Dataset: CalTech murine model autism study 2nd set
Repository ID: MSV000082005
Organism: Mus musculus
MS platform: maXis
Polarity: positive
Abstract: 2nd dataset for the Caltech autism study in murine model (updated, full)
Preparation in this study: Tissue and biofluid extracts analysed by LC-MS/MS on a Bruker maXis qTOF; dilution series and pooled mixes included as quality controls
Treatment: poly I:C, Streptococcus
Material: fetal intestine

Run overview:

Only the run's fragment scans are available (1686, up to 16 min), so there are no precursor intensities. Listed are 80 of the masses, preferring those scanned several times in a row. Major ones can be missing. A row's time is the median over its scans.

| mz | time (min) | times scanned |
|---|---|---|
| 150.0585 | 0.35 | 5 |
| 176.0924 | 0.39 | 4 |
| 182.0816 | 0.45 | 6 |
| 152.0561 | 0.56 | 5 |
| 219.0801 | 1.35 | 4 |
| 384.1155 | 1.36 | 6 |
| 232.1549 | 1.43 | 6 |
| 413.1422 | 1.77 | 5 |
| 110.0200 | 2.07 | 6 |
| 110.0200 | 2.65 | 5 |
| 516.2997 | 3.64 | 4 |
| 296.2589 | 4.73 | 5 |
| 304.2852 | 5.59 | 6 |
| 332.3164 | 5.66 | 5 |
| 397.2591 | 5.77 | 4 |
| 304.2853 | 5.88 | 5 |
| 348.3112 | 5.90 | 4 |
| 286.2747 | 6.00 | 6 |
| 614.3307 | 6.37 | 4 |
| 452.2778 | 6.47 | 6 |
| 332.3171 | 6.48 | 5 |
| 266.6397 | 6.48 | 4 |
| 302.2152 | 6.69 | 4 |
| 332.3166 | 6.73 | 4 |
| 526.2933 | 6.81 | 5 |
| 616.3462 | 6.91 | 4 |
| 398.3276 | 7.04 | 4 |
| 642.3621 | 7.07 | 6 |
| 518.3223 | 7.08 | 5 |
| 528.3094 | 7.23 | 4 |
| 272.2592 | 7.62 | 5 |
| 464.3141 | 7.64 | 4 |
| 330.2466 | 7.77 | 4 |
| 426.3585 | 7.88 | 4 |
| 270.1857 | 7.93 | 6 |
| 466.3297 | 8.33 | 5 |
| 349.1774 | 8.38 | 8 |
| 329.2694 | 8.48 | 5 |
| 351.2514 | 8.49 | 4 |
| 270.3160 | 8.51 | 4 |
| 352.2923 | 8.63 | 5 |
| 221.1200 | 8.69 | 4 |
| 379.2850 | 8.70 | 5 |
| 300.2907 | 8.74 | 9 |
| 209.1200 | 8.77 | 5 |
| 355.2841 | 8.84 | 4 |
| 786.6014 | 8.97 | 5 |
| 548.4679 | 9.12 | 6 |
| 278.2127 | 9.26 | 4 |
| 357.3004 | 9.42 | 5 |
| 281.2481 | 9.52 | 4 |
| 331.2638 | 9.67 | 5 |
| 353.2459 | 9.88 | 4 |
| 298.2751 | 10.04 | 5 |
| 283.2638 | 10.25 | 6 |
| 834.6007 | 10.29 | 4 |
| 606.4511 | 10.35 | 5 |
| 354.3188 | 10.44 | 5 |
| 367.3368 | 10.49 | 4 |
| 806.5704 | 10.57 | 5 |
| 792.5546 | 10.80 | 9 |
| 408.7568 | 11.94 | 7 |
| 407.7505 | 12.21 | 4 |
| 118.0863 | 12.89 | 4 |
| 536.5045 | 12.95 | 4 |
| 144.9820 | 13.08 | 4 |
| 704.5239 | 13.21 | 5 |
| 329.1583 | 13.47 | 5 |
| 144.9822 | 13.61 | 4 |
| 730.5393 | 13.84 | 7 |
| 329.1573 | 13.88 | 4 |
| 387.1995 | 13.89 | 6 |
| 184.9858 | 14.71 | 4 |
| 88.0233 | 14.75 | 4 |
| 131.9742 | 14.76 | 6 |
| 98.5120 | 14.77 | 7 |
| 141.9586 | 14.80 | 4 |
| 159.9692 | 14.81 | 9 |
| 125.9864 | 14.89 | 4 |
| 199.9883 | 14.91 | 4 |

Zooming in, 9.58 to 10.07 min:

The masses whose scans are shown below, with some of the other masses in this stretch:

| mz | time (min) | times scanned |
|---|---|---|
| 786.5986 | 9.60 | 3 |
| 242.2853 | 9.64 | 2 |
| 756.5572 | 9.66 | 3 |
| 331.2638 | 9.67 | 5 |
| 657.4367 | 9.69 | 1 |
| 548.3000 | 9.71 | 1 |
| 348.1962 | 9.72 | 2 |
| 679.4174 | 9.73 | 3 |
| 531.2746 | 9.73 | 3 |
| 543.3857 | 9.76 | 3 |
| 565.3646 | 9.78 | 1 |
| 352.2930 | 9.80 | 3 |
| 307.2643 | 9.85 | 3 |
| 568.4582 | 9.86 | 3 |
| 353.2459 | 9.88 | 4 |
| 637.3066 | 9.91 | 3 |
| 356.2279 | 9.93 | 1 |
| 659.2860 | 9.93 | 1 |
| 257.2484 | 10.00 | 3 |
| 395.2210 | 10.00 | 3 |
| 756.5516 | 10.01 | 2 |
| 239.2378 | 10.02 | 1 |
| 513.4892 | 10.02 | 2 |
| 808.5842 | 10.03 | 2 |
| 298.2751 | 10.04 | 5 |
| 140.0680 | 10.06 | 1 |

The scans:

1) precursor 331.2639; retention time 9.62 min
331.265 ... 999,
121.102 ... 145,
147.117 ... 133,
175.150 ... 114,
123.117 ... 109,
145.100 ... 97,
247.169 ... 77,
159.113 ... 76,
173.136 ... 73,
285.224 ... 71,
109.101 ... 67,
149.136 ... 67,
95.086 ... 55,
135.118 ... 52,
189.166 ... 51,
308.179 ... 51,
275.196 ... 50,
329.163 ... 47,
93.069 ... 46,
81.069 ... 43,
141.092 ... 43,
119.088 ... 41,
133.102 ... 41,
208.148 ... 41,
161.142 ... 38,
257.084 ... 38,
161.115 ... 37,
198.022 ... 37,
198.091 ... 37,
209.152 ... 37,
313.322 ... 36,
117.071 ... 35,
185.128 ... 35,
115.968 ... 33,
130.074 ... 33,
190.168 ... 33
Ion formula C22H35O2+; adduct and structure open.

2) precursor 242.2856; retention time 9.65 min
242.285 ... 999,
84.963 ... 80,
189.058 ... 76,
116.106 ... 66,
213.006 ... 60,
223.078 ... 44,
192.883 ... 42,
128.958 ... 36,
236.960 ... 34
Tentative composition C16H36N+. This scan alone may not settle the call.

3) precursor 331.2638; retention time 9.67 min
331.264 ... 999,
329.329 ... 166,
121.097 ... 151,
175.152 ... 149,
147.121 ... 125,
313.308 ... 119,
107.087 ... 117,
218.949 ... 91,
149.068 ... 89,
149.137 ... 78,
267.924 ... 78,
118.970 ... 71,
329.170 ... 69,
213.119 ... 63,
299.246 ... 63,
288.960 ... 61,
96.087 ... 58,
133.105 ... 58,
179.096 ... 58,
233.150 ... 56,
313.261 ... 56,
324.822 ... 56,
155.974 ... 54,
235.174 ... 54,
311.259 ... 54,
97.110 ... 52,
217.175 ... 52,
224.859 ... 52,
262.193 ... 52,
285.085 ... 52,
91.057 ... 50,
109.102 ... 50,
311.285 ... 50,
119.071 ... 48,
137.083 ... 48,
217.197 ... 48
Tentative composition C22H35O2+.

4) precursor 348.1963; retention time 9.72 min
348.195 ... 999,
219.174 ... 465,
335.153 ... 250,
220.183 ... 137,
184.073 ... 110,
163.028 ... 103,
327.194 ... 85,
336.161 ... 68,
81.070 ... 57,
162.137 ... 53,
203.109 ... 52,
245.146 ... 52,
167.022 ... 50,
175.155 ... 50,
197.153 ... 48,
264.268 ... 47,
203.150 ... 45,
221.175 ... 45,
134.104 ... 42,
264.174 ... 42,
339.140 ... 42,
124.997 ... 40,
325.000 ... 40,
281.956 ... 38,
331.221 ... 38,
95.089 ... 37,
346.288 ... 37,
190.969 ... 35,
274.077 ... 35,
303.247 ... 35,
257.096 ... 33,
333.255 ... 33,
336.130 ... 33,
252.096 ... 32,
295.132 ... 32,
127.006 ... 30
Tentative composition C23H26NO2+.

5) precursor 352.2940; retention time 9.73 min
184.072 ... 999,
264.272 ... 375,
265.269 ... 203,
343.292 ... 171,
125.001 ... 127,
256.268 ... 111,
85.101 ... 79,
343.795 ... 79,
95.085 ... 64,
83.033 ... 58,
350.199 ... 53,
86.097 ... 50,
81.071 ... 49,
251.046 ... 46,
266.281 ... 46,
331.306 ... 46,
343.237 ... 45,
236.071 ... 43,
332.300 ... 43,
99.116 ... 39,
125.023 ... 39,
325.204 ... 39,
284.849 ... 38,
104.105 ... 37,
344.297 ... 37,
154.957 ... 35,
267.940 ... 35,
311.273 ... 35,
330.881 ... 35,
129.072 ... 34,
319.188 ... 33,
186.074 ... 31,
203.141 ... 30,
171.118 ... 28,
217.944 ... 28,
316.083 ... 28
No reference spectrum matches. No confident formula. Fragments with one fitting formula: 95.085 C7H11+, 86.097 C5H12N+, 85.101 C6H13+.

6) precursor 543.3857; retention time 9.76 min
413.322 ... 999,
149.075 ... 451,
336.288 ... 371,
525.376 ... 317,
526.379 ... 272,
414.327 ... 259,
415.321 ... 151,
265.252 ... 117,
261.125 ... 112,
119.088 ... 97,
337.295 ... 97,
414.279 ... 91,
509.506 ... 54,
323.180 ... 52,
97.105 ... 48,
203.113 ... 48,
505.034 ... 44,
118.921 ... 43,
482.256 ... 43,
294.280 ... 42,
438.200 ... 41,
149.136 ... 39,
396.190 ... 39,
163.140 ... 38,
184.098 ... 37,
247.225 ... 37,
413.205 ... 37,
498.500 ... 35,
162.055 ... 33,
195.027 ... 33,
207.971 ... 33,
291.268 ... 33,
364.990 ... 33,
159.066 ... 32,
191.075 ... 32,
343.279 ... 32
C29H55N2O5S+; most likely C29H54N2O5S as [M+H]+. No structure assigned. (p = 0.88). Class: Fatty Acyls. This scan alone may not settle the call.
Possible structures for C29H54N2O5S [M+H]+ (probability):
  CCCCCCCCC=CCCCCCCCC(=O)SCCNC(=O)CCNC(=O)C(O)C(C)(C)CO (in silico) 14%
  none of these 86%
Annotated peaks:
  119.088 C6H15S+
  149.075 C5H13N2OS+
  265.252 C18H33O+
  294.280 C19H36NO+
  413.322 C28H45S+
  415.321 C27H43O3+
  526.379 C29H54N2O4S+•

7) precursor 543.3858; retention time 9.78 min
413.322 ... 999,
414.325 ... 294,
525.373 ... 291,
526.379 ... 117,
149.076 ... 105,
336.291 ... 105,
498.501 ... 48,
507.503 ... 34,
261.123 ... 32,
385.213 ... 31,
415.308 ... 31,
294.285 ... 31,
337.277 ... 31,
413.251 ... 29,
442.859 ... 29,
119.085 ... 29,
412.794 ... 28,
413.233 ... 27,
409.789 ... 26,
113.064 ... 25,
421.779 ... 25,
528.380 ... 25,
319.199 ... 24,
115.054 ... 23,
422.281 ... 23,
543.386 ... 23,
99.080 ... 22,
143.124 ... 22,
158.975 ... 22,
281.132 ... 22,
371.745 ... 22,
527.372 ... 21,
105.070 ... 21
Ion formula C29H55N2O5S+; adduct and structure open. This scan alone may not settle the call.

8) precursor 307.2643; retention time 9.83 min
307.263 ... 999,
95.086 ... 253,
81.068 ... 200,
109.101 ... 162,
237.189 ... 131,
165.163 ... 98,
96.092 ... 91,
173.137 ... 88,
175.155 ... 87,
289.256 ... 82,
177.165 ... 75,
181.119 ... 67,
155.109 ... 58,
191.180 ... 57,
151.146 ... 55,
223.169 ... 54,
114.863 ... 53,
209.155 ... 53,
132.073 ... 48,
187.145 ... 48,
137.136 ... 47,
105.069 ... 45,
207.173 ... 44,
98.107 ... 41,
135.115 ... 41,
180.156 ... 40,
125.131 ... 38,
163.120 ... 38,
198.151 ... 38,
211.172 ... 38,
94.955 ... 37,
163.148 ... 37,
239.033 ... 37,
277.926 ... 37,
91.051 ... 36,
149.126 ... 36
Ion formula C20H35O2+; adduct and structure open.

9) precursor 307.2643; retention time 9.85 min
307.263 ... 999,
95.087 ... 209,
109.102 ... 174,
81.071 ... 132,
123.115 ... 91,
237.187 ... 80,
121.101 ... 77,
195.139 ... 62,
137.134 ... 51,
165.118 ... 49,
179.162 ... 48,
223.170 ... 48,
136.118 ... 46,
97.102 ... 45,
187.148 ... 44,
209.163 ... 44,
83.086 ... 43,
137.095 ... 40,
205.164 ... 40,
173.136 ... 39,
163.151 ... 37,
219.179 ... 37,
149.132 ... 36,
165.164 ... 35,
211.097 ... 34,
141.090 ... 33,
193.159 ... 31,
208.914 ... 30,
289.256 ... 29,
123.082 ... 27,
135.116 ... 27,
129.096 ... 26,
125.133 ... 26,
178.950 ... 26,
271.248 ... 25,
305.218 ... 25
Ion formula C20H35O2+; adduct and structure open. This scan alone may not settle the call.

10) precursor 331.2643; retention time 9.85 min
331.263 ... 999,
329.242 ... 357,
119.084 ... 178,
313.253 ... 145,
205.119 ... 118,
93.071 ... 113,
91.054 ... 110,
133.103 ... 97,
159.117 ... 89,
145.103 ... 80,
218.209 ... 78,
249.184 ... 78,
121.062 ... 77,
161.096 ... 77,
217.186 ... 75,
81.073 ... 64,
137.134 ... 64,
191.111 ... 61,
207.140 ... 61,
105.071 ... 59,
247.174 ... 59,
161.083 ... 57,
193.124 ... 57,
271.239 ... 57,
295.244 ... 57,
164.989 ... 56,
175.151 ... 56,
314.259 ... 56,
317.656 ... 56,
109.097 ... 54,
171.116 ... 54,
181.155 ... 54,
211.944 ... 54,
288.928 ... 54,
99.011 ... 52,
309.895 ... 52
Tentative composition C22H35O2+.

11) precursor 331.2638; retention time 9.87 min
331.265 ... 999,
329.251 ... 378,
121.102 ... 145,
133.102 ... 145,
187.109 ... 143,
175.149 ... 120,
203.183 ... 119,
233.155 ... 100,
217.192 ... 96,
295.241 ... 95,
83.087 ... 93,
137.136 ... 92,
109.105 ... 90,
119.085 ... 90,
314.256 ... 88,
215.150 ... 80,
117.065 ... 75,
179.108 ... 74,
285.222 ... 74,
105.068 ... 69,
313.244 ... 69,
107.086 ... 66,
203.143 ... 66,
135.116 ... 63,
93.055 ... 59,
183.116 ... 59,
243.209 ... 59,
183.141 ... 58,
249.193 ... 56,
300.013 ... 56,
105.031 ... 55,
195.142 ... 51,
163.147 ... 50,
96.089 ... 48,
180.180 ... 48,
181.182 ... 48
Tentative composition C22H35O2+.

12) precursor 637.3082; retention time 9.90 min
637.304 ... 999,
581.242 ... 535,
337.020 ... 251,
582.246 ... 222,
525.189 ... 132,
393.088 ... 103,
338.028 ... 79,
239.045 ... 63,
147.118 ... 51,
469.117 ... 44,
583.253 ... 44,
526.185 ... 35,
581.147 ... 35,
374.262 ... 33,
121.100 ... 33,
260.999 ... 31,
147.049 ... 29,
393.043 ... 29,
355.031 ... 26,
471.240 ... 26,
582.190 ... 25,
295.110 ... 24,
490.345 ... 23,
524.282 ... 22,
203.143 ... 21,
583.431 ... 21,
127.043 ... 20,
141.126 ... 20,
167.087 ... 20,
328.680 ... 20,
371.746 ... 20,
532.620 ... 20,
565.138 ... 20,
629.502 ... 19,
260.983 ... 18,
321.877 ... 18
Tentative composition C33H51O8P2+.

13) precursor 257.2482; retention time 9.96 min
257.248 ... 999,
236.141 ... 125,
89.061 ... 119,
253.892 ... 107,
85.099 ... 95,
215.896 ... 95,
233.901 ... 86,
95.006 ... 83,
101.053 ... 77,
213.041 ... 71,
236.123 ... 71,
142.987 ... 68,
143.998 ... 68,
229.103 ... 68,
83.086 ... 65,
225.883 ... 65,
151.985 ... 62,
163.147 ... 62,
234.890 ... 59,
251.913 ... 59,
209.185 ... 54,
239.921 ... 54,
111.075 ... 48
Ion formula C16H33O2+; adduct and structure open. This scan alone may not settle the call.

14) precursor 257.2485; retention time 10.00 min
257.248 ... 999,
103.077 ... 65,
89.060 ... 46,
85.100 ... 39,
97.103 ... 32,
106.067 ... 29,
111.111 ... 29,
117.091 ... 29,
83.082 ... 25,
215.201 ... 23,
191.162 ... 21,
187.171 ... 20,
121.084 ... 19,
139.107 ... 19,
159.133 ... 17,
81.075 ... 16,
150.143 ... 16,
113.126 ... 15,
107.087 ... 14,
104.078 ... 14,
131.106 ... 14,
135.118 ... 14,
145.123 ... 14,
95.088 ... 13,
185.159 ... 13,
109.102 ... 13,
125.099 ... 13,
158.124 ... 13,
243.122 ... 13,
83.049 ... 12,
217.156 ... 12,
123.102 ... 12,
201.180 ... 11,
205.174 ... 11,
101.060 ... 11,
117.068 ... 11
Ion formula C16H33O2+; adduct and structure open.

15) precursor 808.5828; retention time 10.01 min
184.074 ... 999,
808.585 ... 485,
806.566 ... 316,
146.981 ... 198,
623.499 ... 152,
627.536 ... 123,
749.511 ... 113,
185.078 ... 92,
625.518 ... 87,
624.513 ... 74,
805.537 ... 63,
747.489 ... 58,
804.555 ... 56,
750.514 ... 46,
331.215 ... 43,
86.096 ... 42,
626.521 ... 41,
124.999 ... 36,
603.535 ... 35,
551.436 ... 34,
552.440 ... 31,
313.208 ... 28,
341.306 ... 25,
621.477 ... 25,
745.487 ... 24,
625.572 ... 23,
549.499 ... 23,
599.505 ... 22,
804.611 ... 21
Tentative composition C44H84NNaO8P+. (p = 0.64). Class: Glycerophospholipids.
Annotated peaks:
  86.096 C5H12N+
  627.536 C41H71O4+
  749.511 C41H75NaO8P+
  808.585 C44H84NNaO8P+ (precursor)

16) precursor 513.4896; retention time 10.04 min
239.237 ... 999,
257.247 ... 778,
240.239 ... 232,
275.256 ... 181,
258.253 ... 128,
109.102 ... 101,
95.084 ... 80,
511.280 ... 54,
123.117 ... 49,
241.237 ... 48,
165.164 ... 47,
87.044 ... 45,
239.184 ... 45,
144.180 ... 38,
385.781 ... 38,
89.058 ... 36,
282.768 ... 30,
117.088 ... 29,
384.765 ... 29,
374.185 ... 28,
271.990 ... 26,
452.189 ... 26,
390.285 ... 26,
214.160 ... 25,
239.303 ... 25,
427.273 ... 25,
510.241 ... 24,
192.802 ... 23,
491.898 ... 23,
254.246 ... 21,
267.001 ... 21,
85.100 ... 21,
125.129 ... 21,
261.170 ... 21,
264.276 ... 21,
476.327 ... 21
Ion formula C32H65O4+; adduct and structure open. This scan alone may not settle the call. (p = 0.95).
Annotated peaks:
  87.044 C4H7O2+
  109.102 C8H13+
  123.117 C9H15+
  165.164 C12H21+
  239.237 C16H31O+
  257.247 C16H33O2+

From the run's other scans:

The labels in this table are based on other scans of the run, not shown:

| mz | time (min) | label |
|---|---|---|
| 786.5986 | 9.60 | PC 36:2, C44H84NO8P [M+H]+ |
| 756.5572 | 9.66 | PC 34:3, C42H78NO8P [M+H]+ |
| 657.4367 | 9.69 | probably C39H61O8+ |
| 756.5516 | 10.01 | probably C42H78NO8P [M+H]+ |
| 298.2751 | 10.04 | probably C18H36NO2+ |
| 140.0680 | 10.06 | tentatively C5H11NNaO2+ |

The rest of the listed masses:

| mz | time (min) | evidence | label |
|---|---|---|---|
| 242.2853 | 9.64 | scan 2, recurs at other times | tentatively C16H36N+ (perhaps background, or a peak's tail) |
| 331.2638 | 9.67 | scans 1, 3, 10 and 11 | probably C22H35O2+ |
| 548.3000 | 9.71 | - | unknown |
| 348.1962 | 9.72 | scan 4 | tentatively C23H26NO2+ |
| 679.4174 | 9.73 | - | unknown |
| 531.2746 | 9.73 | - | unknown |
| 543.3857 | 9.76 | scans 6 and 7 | probably C29H54N2O5S [M+H]+ |
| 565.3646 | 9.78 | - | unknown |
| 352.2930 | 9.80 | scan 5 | unknown |
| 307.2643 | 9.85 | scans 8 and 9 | probably C20H35O2+ |
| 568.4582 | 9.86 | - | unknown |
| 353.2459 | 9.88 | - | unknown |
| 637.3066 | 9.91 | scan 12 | tentatively C33H51O8P2+ |
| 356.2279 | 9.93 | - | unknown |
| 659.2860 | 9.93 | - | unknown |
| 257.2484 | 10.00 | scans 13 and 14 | probably C16H33O2+ |
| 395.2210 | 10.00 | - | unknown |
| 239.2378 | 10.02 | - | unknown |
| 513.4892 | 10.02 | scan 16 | probably C32H65O4+ |
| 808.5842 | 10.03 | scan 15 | tentatively C44H84NNaO8P+ |